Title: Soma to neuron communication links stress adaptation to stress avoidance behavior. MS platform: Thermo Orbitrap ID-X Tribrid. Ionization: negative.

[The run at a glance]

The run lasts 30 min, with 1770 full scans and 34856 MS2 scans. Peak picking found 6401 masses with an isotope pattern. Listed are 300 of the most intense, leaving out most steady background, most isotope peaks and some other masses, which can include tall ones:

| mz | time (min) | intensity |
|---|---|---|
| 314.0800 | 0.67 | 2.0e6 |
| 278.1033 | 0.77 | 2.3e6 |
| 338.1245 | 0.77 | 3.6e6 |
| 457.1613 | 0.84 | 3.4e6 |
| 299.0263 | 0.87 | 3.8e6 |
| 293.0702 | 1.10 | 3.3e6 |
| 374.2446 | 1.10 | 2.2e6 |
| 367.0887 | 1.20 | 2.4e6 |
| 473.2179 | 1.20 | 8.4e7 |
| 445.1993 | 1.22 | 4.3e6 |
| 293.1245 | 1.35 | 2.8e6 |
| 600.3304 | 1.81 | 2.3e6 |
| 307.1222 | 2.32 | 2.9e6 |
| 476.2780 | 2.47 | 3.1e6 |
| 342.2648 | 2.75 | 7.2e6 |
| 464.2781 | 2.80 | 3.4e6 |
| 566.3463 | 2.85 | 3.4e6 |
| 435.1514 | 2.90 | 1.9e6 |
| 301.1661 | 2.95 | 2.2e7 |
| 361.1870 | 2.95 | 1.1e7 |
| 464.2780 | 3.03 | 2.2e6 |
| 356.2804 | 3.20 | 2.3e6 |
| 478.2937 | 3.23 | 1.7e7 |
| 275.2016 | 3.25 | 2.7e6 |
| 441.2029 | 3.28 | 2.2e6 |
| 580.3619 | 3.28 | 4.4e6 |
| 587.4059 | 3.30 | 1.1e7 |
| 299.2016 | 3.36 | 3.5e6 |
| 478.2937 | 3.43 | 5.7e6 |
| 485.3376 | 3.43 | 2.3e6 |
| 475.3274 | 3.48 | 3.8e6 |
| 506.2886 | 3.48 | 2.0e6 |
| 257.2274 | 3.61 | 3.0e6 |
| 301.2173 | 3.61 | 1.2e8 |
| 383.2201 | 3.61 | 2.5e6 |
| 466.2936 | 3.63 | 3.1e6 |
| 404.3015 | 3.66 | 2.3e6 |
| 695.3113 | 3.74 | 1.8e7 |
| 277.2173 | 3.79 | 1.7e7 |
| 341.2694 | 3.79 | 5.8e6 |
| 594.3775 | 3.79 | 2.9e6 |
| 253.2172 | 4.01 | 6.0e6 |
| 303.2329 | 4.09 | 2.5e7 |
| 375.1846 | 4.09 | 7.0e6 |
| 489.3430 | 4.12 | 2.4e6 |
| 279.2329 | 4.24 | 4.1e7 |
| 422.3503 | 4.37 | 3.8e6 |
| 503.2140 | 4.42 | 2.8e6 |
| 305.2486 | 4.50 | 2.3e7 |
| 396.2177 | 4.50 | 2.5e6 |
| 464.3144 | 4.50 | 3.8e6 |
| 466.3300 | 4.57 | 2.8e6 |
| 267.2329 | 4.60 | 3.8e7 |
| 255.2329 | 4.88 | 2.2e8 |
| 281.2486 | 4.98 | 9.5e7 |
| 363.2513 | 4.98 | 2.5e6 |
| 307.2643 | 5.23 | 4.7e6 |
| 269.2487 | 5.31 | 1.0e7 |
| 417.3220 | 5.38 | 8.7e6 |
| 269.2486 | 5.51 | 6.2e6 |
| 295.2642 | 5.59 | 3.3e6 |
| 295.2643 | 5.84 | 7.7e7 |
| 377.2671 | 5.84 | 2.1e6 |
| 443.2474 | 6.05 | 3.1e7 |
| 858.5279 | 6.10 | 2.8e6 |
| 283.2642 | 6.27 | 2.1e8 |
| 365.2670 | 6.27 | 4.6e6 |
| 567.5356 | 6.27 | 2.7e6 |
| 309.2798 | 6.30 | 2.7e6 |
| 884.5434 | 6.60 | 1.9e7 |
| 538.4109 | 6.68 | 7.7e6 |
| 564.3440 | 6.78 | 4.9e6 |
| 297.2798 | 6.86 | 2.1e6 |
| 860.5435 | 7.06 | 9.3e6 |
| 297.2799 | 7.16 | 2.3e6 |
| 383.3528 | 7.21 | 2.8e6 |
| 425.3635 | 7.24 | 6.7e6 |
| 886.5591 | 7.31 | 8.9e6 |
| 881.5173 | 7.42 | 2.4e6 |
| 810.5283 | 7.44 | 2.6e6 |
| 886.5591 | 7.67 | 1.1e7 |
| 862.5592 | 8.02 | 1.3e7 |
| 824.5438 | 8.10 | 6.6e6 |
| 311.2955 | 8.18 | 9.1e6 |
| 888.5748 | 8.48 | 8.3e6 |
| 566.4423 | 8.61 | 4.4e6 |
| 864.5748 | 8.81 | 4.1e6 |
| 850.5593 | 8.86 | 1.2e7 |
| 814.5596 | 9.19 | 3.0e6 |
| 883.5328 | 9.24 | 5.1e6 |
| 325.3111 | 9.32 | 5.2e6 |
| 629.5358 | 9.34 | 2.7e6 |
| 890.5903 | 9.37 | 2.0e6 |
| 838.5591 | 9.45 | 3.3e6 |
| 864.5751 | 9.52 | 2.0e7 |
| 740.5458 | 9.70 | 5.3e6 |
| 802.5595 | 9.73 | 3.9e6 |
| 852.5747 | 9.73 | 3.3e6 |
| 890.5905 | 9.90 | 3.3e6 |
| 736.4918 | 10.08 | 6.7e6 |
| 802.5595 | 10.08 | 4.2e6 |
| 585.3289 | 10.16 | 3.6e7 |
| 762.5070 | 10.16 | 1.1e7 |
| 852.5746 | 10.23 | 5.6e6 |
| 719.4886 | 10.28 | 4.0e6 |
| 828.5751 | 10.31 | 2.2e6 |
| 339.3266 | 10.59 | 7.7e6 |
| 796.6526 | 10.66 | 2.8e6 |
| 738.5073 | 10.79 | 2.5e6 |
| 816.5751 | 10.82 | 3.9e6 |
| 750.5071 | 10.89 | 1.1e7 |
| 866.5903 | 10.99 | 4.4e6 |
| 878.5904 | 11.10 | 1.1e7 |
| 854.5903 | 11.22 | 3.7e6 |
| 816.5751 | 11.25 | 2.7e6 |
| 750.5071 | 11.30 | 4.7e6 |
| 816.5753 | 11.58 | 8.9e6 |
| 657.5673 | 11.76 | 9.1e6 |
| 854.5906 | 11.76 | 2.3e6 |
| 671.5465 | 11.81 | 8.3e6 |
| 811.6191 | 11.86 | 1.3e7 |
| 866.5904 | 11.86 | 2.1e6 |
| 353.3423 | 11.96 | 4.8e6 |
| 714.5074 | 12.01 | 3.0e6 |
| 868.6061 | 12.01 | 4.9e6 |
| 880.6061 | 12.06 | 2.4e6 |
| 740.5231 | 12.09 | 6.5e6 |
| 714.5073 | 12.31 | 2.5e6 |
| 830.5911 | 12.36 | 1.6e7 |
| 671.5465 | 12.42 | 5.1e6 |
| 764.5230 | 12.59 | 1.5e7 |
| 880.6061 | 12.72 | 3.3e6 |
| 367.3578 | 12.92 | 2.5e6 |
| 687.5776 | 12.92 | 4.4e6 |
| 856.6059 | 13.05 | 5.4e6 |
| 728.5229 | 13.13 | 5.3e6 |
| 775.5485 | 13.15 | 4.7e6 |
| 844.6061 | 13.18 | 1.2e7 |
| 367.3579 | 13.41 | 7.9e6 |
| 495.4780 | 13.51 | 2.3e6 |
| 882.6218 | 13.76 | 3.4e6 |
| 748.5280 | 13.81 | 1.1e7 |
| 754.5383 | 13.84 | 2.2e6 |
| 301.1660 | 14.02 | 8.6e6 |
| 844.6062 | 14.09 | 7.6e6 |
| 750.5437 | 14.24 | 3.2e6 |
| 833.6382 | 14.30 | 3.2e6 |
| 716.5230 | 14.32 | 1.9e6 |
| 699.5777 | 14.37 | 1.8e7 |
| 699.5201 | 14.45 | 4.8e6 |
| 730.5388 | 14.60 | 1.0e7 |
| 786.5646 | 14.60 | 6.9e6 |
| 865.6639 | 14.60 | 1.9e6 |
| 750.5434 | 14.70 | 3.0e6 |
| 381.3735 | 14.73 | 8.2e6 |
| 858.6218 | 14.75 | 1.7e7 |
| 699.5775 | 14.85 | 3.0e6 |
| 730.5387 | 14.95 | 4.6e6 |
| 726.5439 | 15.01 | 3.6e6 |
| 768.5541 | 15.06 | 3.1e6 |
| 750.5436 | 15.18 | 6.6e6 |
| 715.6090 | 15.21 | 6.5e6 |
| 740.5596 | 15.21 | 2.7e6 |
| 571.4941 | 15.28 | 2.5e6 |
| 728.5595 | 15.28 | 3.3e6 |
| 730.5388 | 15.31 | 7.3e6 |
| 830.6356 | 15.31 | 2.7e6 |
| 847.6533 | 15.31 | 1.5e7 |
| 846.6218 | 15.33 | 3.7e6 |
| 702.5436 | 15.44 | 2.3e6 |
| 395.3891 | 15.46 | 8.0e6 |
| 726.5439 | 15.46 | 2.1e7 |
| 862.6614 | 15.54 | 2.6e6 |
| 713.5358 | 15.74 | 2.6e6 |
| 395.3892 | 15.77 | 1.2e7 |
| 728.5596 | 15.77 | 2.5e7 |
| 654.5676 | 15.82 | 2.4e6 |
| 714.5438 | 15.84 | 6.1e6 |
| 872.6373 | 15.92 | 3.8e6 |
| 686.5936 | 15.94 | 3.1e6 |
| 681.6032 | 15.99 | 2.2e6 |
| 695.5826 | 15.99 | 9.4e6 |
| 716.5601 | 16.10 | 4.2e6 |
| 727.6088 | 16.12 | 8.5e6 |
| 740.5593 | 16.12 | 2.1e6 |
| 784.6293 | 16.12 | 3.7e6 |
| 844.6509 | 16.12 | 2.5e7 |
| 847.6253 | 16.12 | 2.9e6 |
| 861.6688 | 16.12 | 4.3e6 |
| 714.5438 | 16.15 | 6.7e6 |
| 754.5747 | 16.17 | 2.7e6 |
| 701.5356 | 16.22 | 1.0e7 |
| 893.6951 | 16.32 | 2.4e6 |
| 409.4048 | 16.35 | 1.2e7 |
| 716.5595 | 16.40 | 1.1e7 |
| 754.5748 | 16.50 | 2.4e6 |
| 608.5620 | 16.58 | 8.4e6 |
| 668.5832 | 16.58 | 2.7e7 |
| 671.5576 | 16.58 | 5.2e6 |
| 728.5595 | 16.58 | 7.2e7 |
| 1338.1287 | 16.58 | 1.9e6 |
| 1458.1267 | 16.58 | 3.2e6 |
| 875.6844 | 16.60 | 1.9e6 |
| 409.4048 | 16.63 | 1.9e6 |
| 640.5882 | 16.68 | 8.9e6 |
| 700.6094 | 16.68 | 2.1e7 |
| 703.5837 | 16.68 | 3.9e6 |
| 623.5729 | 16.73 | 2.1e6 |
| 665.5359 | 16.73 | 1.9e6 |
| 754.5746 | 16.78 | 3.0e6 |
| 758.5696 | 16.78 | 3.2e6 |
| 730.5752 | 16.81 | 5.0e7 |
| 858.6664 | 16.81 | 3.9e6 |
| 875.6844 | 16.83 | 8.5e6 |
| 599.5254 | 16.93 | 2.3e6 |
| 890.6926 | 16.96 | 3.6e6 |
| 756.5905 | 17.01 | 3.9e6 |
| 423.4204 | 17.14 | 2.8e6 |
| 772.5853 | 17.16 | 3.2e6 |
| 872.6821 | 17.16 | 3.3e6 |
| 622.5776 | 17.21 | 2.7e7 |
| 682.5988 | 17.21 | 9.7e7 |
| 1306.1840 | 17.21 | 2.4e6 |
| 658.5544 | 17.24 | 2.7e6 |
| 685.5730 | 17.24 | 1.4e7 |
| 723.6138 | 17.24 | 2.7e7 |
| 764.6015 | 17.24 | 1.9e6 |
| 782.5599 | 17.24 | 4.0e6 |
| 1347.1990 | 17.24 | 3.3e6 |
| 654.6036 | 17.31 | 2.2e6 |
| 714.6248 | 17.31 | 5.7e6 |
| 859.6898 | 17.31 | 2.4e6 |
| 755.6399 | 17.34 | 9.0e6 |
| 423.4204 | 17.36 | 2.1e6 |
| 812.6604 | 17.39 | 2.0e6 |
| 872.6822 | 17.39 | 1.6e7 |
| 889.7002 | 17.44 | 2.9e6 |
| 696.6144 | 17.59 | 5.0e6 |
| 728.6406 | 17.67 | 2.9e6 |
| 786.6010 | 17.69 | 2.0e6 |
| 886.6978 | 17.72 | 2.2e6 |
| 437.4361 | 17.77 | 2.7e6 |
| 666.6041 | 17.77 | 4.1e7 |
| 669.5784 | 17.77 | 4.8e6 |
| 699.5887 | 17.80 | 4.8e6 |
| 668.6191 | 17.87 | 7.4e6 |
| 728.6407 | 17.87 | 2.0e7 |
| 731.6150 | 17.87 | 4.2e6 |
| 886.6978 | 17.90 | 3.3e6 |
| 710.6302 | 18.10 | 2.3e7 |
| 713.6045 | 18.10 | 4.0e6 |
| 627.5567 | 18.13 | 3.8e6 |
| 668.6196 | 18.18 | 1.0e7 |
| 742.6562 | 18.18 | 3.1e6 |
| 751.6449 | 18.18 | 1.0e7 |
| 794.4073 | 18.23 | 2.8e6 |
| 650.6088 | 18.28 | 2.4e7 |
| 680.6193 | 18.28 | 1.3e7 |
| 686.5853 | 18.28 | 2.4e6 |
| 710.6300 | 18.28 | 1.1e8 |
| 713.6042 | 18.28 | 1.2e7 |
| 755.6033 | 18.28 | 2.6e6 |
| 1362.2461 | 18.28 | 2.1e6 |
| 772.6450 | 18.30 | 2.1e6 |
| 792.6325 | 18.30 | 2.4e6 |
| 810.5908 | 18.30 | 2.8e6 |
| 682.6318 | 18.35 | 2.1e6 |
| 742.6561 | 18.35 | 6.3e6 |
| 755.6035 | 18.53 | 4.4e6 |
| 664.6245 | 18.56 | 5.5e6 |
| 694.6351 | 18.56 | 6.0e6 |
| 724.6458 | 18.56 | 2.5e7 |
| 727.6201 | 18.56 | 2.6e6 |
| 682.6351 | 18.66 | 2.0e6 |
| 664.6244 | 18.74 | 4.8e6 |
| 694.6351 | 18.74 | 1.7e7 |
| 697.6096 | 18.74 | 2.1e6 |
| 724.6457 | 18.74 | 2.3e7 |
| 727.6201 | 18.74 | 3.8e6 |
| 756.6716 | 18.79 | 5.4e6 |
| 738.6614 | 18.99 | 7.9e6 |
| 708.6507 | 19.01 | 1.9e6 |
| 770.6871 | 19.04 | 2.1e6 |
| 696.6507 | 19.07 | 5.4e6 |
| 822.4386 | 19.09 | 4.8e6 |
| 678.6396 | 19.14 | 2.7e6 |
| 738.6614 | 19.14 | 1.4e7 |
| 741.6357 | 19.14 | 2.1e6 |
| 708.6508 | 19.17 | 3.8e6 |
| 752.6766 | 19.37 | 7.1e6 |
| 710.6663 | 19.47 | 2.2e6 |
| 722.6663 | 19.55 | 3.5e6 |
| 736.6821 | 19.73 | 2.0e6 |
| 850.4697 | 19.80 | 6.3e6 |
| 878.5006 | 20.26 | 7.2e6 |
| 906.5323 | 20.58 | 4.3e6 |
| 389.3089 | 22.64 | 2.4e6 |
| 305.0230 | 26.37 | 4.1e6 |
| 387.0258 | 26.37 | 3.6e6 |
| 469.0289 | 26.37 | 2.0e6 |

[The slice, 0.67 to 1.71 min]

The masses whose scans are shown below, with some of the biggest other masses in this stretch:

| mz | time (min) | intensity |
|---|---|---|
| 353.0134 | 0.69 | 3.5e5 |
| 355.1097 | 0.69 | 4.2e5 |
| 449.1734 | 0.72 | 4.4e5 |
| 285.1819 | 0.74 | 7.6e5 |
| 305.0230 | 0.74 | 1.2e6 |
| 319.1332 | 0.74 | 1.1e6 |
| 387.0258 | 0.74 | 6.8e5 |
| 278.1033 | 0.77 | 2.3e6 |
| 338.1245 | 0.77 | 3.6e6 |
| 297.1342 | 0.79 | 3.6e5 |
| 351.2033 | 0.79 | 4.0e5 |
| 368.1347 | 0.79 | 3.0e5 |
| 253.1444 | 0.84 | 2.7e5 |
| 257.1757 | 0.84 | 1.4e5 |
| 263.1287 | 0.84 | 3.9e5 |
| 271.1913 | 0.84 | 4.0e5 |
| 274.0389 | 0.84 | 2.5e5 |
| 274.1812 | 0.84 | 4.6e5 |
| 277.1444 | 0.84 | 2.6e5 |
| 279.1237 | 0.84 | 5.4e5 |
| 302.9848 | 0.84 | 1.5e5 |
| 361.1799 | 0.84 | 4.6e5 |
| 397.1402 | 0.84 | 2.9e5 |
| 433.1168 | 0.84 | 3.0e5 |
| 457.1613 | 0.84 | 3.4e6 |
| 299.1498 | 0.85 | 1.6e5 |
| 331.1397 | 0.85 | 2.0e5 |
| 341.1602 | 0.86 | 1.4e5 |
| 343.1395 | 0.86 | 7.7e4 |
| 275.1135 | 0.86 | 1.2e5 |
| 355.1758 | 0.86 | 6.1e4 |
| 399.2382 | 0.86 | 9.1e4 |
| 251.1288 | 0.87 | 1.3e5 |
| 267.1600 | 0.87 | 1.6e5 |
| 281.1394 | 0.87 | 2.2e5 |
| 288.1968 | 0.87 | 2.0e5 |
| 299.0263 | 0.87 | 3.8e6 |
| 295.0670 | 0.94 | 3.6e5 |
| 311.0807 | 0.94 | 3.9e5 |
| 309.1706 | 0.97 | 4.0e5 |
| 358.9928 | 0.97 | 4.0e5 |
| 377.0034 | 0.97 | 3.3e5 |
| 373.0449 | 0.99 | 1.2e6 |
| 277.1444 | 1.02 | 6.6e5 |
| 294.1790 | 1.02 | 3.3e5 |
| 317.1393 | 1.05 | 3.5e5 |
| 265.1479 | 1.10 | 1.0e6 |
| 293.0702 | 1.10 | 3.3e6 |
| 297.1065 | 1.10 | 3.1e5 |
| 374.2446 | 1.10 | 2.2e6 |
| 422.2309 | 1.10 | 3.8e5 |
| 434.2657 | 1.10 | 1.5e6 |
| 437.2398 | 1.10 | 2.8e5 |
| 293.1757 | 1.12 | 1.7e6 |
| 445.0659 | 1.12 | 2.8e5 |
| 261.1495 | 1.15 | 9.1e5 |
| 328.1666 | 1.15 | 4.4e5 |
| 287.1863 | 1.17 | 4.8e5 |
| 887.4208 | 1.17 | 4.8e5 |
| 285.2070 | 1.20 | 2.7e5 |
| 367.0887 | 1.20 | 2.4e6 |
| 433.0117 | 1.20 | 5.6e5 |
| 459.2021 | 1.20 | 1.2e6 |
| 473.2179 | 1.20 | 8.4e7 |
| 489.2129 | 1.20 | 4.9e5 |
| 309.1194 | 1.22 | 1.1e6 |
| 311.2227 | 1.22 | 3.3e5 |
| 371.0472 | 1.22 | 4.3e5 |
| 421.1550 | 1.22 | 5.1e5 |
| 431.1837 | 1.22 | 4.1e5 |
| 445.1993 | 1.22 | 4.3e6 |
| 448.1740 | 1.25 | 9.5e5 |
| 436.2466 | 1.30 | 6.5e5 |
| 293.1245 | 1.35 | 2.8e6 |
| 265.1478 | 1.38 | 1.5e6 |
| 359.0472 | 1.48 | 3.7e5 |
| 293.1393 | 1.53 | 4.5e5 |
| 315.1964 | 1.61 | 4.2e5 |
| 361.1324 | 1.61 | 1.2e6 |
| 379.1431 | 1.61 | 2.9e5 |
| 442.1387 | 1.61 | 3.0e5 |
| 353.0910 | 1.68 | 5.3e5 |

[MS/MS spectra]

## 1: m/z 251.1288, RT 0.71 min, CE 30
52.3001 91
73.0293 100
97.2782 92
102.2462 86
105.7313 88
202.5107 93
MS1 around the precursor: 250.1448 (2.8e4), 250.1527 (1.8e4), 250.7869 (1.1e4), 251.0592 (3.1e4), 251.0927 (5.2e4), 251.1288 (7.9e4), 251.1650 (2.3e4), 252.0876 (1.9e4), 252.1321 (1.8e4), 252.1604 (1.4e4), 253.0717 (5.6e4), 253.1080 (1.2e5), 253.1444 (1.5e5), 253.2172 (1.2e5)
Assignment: Ion formula probably C14H19O4-. Another ion of the same compound would help confirm this. Much of the strong signal is not assigned to this ion. The spectrum may be mixed.

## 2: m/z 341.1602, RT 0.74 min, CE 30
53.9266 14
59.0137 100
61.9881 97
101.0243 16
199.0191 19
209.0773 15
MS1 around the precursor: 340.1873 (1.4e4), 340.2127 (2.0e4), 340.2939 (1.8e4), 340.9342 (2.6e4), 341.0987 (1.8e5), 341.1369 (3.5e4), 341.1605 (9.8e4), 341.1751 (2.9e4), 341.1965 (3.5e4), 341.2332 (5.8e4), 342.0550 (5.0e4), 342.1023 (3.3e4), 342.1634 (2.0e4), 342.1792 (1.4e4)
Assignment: Fragment formulas: 101.0243 C4H5O3-, 59.0137 C2H3O2-. Ion formula probably C17H25O7-. Much of the strong signal is not assigned to this ion. The spectrum may be mixed.

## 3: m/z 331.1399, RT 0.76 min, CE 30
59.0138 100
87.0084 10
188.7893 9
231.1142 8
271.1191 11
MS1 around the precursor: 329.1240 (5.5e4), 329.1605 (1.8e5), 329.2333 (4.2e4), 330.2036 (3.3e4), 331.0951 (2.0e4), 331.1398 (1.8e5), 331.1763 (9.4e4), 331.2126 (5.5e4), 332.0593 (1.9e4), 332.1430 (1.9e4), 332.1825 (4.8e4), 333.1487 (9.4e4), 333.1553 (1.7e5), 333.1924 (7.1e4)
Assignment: Assigned ions: 271.1191 C13H19O6-, 87.0084 C3H3O3-, 59.0138 C2H3O2-. Composition C15H23O8-; not identified further. Estimated probability 0.99.

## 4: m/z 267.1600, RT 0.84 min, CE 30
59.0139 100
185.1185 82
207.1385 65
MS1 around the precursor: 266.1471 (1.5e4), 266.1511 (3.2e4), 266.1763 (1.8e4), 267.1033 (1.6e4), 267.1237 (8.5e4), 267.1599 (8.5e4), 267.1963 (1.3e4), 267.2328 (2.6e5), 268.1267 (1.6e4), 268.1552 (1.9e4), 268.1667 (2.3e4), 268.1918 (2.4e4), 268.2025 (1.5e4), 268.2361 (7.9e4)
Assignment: Fragments: 185.1185 C10H17O3-, 59.0139 C2H3O2-. Composition C15H23O4-; not identified further. Estimated probability 0.98.

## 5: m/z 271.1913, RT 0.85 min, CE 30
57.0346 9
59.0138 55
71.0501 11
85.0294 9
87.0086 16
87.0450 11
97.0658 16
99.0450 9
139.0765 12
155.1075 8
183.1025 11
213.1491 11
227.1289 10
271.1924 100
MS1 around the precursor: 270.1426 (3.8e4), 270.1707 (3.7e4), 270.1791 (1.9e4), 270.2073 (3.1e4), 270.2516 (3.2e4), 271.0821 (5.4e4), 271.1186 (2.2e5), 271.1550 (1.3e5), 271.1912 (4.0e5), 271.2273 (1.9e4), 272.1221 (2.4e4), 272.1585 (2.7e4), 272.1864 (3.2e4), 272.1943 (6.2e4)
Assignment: Fragment formulas: 139.0765 C8H11O2-, 97.0658 C6H9O-, 87.0086 C3H3O3-, 59.0138 C2H3O2-. Composition C15H27O4-; not identified further. Estimated probability 0.99.

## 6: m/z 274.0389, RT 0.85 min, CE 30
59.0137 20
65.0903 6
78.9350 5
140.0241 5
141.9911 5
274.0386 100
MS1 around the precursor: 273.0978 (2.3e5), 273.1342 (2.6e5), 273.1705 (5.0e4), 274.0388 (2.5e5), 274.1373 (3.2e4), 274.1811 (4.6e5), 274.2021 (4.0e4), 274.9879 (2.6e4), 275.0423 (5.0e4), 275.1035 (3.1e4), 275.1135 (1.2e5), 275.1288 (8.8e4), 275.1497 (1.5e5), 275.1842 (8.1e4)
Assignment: Ranked ion formulas (unconfirmed): C10H12NO6S- 0.39. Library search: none. The spectrum may be mixed.

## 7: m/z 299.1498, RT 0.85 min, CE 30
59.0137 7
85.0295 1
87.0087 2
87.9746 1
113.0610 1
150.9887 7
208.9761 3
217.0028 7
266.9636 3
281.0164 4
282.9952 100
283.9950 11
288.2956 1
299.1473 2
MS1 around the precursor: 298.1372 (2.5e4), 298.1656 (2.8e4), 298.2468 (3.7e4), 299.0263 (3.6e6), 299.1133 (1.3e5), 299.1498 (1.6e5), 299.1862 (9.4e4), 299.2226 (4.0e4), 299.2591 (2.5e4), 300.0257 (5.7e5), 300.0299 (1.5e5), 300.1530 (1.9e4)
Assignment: Composition C15H23O6-; not identified further. Another ion of the same compound would help confirm this. The spectrum may be mixed.

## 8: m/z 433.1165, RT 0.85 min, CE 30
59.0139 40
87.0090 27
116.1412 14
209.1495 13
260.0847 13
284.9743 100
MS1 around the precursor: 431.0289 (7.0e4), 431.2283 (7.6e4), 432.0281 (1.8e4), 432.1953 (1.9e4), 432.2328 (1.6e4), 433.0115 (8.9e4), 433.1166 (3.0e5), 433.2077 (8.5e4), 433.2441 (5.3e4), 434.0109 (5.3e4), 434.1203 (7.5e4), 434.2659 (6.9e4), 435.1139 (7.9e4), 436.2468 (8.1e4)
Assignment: Formula: undetermined. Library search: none.

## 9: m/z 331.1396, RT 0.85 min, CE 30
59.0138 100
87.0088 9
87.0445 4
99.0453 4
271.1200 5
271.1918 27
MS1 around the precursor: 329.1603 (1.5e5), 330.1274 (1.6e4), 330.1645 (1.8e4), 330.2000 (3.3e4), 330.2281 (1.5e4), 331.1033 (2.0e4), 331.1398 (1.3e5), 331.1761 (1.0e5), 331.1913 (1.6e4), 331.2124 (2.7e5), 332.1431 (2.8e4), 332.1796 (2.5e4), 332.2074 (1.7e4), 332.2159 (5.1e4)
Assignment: Assigned ions: 87.0445 C4H7O2-, 87.0088 C3H3O3-, 59.0138 C2H3O2-. Composition C15H23O8-; not identified further. Estimated probability 0.99.

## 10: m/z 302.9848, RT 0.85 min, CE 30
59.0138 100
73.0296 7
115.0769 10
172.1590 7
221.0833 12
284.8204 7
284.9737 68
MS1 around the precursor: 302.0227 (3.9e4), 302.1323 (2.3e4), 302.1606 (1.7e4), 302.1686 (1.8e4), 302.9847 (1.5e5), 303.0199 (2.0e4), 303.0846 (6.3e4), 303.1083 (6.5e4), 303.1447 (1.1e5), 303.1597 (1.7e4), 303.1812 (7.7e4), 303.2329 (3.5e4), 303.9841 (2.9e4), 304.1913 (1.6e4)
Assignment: Mass differences fit H2O to 284.9737. Ranked ion formulas (unconfirmed): C7H11O9S2- 0.12. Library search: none. The spectrum may be mixed.

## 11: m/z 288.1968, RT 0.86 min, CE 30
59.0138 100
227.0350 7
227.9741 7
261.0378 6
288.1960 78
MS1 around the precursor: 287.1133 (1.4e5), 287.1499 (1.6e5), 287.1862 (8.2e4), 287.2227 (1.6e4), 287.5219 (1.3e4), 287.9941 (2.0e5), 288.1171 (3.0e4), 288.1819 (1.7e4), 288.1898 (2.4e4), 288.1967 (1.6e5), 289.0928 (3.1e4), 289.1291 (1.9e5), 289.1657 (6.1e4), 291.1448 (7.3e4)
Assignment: Ion formula probably C18H26NO2-. Estimated probability 0.51. The spectrum may be mixed.

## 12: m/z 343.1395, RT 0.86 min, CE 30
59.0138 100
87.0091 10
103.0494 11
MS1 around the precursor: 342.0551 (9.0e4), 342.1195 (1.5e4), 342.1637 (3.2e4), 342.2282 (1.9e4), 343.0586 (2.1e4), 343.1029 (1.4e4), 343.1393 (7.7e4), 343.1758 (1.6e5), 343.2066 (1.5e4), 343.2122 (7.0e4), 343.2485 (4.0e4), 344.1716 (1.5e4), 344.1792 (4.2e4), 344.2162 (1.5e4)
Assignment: Assigned ions: 87.0091 C3H3O3-, 59.0138 C2H3O2-. Composition C16H23O8-; not identified further. Estimated probability 0.90.

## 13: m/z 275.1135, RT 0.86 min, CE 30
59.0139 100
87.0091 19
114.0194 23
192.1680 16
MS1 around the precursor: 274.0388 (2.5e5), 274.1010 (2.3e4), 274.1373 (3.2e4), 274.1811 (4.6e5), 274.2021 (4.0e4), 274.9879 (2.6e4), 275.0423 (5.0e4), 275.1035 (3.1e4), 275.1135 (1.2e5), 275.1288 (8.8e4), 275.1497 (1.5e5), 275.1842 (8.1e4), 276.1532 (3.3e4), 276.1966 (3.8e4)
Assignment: Fragments: 87.0091 C3H3O3-, 59.0139 C2H3O2-. C12H19O7-; most likely C12H20O7 as [M-H]-. No structure assigned. Estimated probability 0.72. The spectrum may be mixed.

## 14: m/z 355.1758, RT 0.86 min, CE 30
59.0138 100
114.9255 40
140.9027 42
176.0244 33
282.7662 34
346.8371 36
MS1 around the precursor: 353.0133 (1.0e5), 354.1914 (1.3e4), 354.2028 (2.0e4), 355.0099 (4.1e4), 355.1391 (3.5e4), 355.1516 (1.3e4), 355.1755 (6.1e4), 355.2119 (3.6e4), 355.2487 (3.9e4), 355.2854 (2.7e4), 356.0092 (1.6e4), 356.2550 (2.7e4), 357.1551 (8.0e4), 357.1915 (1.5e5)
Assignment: Ion formula probably C18H27O7-. This scan alone may not settle the call. Much of the strong signal is not assigned to this ion. The spectrum may be mixed.

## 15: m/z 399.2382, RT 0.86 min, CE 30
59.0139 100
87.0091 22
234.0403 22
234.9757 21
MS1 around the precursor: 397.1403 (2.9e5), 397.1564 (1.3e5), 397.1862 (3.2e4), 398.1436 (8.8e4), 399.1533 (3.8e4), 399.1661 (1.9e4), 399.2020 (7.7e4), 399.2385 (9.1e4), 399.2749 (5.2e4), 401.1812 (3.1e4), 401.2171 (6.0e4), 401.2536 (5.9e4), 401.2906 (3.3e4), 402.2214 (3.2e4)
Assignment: Assigned product ions: 87.0091 C3H3O3-, 59.0139 C2H3O2-. Composition C21H35O7-; not identified further. Estimated probability 0.91.

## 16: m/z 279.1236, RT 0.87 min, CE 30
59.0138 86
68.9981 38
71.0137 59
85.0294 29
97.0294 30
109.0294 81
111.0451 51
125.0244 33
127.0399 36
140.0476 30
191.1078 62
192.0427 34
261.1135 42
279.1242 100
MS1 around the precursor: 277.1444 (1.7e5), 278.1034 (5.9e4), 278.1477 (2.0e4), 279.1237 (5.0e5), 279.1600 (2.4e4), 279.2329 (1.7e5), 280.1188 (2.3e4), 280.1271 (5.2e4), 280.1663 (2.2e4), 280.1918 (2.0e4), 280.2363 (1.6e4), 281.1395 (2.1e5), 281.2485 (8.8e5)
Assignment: Assigned ions: 109.0294 C6H5O2-, 59.0138 C2H3O2-. Composition C15H19O5-; not identified further. Estimated probability 1.00.

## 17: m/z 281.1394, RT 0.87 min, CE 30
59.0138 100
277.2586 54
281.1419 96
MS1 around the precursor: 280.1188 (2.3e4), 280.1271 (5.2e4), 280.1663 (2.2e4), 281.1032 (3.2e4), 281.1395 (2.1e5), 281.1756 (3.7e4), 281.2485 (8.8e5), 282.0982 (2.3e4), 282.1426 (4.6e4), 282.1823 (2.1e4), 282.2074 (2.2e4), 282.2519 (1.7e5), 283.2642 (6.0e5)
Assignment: Composition C15H21O5-; not identified further. Another ion of the same compound would help confirm this. Estimated probability 0.92.

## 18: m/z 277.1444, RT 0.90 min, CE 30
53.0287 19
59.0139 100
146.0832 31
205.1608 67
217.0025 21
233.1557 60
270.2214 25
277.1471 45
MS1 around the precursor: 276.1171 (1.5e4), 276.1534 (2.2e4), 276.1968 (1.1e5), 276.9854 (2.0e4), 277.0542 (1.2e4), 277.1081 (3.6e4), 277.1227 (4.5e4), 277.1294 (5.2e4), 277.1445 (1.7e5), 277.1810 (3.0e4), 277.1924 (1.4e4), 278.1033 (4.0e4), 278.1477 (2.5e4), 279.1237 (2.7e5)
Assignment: Peaks explained: 205.1608 C14H21O-, 59.0139 C2H3O2-. Composition C16H21O4-; not identified further. Estimated probability 0.96.
Structure candidates for C15H20O2 [M+HCOO]-, most likely first: 0.11 C=C1C(=O)OC2CC3(C)CCCC(=C)C3CC12; 0.89 none of these

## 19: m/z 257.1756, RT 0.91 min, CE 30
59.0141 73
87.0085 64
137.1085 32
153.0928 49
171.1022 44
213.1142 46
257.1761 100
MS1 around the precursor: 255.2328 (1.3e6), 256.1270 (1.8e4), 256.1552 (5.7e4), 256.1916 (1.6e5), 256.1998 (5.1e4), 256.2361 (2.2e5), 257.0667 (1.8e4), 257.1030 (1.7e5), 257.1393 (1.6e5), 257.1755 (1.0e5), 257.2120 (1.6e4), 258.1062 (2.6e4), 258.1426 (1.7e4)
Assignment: Assigned ions: 213.1142 C11H17O4-, 171.1022 C9H15O3-, 153.0928 C9H13O2-, 87.0085 C3H3O3-, 59.0141 C2H3O2-. Composition C14H25O4-; not identified further. Estimated probability 0.97.

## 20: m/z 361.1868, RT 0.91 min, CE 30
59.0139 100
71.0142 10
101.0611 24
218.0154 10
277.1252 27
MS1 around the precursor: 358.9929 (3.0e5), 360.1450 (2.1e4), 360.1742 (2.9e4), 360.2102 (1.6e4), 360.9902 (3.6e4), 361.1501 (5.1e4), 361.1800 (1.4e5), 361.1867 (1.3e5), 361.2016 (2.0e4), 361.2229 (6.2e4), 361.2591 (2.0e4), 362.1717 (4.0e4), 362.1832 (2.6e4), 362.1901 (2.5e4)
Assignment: Peaks explained: 101.0611 C5H9O2-, 71.0142 C3H3O2-, 59.0139 C2H3O2-. Composition C17H29O8-; not identified further. Estimated probability 0.96.

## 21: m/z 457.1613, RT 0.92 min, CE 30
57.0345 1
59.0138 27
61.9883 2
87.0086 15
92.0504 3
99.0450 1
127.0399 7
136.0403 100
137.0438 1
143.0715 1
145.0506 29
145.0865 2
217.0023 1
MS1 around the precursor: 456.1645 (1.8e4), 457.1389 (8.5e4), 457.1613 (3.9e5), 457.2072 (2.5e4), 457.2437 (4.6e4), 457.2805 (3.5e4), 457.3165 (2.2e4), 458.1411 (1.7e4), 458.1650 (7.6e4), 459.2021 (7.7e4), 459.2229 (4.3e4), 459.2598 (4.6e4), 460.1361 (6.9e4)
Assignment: Assigned ions: 145.0506 C6H9O4-, 136.0403 C7H6NO2-, 87.0086 C3H3O3-, 59.0138 C2H3O2-. Level 4: C23H26N2O8 | [M-H]-.

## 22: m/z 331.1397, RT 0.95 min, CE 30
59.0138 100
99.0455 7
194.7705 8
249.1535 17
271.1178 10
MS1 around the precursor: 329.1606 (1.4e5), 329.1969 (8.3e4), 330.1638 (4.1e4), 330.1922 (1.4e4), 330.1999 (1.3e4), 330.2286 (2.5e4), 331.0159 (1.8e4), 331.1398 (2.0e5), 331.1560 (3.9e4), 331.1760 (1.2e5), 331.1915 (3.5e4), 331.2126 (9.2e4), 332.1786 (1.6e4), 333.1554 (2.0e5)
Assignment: Fragment formulas: 271.1178 C13H19O6-, 99.0455 C5H7O2-, 59.0138 C2H3O2-. Composition C15H23O8-; not identified further. Estimated probability 0.94.

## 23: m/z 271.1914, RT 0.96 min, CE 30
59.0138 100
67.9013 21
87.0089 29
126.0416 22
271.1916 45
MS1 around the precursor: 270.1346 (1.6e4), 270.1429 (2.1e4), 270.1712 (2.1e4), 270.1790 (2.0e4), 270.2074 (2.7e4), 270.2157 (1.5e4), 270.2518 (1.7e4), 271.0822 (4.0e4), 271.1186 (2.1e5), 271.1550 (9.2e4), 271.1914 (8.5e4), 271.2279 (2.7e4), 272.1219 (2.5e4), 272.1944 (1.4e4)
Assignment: Peaks explained: 87.0089 C3H3O3-, 59.0138 C2H3O2-. Composition C15H27O4-; not identified further. Estimated probability 0.98.

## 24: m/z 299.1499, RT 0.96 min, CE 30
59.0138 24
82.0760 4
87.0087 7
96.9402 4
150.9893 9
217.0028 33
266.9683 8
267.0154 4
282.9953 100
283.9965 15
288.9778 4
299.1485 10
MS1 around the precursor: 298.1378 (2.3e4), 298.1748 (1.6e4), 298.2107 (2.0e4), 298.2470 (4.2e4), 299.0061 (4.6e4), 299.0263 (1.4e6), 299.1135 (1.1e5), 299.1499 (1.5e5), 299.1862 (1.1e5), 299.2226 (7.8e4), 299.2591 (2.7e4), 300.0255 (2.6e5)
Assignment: Ion formula probably C15H23O6-. Another ion of the same compound would help confirm this. The spectrum may be mixed.

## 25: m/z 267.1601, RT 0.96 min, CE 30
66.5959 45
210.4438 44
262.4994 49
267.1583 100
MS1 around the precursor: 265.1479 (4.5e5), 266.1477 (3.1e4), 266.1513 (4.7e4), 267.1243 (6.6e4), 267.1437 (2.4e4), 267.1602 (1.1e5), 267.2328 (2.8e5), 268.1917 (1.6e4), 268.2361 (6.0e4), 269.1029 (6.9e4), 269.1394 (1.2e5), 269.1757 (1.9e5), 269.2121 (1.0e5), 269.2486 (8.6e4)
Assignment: Ion formula probably C15H23O4-. This scan alone may not settle the call. The spectrum may be mixed.

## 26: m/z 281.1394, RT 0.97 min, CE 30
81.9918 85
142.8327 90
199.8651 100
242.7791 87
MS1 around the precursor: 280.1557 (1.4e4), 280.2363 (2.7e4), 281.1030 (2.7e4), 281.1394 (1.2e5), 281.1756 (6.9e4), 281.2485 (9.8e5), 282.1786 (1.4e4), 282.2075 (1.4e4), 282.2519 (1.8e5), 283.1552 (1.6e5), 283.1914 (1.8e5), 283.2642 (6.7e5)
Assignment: Ion formula probably C15H21O5-. This scan alone may not settle the call. The spectrum may be mixed.

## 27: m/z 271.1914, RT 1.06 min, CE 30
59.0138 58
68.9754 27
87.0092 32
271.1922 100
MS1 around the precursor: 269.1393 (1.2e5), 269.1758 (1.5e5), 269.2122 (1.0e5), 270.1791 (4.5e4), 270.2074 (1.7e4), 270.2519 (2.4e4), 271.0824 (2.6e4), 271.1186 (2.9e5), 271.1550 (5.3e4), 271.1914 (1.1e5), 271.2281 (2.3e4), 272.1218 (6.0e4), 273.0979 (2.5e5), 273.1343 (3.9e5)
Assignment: Fragment formulas: 87.0092 C3H3O3-, 59.0138 C2H3O2-. Composition C15H27O4-; not identified further. Estimated probability 0.93.

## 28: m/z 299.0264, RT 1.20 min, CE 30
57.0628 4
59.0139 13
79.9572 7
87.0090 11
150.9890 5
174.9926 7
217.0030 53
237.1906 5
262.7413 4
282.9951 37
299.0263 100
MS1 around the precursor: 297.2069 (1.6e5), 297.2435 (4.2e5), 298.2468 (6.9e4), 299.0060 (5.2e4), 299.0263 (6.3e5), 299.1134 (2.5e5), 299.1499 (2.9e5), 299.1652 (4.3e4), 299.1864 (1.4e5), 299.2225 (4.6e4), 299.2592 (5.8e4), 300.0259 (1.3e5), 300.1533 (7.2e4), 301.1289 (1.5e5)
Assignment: Formula: undetermined. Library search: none. The spectrum may be mixed.

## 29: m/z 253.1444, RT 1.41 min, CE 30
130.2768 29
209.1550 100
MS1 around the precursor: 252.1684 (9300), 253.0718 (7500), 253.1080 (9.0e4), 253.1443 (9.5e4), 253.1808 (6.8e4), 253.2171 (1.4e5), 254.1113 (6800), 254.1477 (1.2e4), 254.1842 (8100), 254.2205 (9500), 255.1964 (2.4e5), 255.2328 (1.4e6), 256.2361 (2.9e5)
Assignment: Mass differences fit CO2 to 209.1550. C14H21O4-; most likely C14H22O4 as [M-H]-. No structure assigned. This scan alone may not settle the call. Estimated probability 0.74. The spectrum may be mixed.
Structure candidates for C14H22O4 [M-H]-, most likely first: 0.25 C=C1C(=O)OC(CCCCCCCC)C1C(=O)O; 0.75 none of these

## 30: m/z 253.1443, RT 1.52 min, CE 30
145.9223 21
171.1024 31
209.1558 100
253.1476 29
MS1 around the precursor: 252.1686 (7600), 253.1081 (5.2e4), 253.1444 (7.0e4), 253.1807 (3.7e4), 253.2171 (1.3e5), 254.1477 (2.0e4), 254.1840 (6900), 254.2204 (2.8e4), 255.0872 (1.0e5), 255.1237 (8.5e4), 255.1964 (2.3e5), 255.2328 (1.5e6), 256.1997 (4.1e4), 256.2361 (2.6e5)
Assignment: Mass differences fit CO2 to 209.1558. C14H21O4-; most likely C14H22O4 as [M-H]-. No structure assigned. The spectrum may be mixed.

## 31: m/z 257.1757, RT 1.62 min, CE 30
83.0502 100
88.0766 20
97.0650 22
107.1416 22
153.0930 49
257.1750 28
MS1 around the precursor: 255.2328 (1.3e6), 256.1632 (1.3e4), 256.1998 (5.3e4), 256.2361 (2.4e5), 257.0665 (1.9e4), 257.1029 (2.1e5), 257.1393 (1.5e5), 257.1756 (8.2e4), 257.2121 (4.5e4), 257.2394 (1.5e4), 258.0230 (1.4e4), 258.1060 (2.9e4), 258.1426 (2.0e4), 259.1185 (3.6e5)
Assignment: Fragments: 153.0930 C9H13O2-, 97.0650 C6H9O-, 83.0502 C5H7O-. C14H25O4-; most likely C14H26O4 as [M-H]-. No structure assigned. Estimated probability 0.72. The spectrum may be mixed.

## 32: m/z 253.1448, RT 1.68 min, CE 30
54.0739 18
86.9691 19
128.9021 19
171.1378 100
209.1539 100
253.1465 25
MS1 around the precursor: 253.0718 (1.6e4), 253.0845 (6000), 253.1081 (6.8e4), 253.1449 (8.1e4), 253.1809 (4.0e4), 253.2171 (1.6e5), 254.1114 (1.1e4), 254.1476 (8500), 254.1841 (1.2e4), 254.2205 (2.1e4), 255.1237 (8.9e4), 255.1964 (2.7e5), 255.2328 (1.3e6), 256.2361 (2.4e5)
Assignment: Composition C14H21O4-; not identified further. This scan alone may not settle the call. The spectrum may be mixed.

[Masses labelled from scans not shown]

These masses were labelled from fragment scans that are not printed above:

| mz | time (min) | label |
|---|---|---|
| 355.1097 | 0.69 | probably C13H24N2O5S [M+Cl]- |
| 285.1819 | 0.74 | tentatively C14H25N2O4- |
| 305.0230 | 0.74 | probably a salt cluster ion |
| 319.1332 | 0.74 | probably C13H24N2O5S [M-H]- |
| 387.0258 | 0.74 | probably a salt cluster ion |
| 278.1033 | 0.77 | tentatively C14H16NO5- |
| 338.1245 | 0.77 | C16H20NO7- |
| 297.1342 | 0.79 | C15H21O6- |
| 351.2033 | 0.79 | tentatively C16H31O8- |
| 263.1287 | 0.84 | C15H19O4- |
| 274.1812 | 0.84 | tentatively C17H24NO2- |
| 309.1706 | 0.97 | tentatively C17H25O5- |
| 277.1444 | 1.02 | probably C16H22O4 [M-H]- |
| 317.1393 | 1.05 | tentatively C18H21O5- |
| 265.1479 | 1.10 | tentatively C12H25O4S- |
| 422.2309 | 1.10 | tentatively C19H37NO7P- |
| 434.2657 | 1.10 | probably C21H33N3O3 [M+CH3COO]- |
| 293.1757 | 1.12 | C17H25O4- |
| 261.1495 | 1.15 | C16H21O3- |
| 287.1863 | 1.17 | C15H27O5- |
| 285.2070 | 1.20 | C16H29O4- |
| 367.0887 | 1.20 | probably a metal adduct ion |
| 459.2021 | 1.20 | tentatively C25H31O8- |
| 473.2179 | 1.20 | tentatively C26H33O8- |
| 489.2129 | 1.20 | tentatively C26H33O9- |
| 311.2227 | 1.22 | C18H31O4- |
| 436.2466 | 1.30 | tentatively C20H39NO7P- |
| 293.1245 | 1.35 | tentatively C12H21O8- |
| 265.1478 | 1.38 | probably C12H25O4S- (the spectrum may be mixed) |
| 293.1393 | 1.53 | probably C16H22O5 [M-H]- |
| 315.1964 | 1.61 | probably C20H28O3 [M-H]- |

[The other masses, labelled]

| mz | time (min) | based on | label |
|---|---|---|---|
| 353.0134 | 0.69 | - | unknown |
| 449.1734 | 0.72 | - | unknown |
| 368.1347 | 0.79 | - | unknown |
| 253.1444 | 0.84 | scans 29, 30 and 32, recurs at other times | probably C14H22O4 [M-H]- (the spectrum may be mixed) (perhaps background, or a peak's tail) |
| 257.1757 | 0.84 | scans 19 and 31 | probably C14H26O4 [M-H]- (the spectrum may be mixed) |
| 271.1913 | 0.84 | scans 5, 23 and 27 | C15H27O4- |
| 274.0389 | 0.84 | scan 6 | unknown |
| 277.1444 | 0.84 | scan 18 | C16H21O4- |
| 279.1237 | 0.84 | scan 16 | C15H19O5- |
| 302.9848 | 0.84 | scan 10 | unknown |
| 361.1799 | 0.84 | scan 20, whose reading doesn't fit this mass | unknown |
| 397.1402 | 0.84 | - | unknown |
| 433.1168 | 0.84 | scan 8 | unknown |
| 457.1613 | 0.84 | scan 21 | probably C23H26N2O8 [M-H]- |
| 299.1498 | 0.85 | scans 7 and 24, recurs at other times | probably C15H23O6- (the spectrum may be mixed) (perhaps background, or a peak's tail) |
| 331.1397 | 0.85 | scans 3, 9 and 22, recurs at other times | C15H23O8- (perhaps background, or a peak's tail) |
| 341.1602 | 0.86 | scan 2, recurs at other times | tentatively C17H25O7- (the spectrum may be mixed) (perhaps background, or a peak's tail) |
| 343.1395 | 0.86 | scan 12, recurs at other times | C16H23O8- (perhaps background, or a peak's tail) |
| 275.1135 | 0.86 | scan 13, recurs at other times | probably C12H20O7 [M-H]- (the spectrum may be mixed) (perhaps background, or a peak's tail) |
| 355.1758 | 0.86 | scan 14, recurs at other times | tentatively C18H27O7- (the spectrum may be mixed) (perhaps background, or a peak's tail) |
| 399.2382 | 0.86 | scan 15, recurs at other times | C21H35O7- (perhaps background, or a peak's tail) |
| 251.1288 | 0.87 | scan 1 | tentatively C14H19O4- (the spectrum may be mixed) |
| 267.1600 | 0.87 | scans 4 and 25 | C15H23O4- |
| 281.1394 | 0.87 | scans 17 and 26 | probably C15H21O5- |
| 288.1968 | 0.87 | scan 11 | tentatively C18H26NO2- (the spectrum may be mixed) |
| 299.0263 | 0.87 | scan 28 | unknown |
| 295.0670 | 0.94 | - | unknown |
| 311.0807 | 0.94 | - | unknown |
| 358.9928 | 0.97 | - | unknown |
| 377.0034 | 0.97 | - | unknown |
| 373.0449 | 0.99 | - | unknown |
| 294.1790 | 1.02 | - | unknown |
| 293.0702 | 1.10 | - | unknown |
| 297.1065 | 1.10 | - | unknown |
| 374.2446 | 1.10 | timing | probably [M-H]- of the molecule that gives 434.2657 (C21H33N3O3) |
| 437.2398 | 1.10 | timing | probably [M+NO3]- of the molecule that gives 434.2657 (C21H33N3O3) |
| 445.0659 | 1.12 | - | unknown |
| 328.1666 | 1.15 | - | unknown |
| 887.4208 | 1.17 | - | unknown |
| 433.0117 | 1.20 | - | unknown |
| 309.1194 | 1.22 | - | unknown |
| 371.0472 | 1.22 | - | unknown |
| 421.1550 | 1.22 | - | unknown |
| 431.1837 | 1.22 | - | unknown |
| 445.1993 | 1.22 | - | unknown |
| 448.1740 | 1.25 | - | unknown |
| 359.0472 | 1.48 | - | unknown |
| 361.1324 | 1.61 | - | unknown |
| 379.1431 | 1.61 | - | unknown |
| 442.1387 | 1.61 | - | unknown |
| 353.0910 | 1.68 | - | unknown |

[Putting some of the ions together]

- At 1.10 min, 3 masses probably come from one molecule, C21H33N3O3: 434.2657 [M+CH3COO]-, 374.2446 [M-H]- and 437.2398 [M+NO3]-.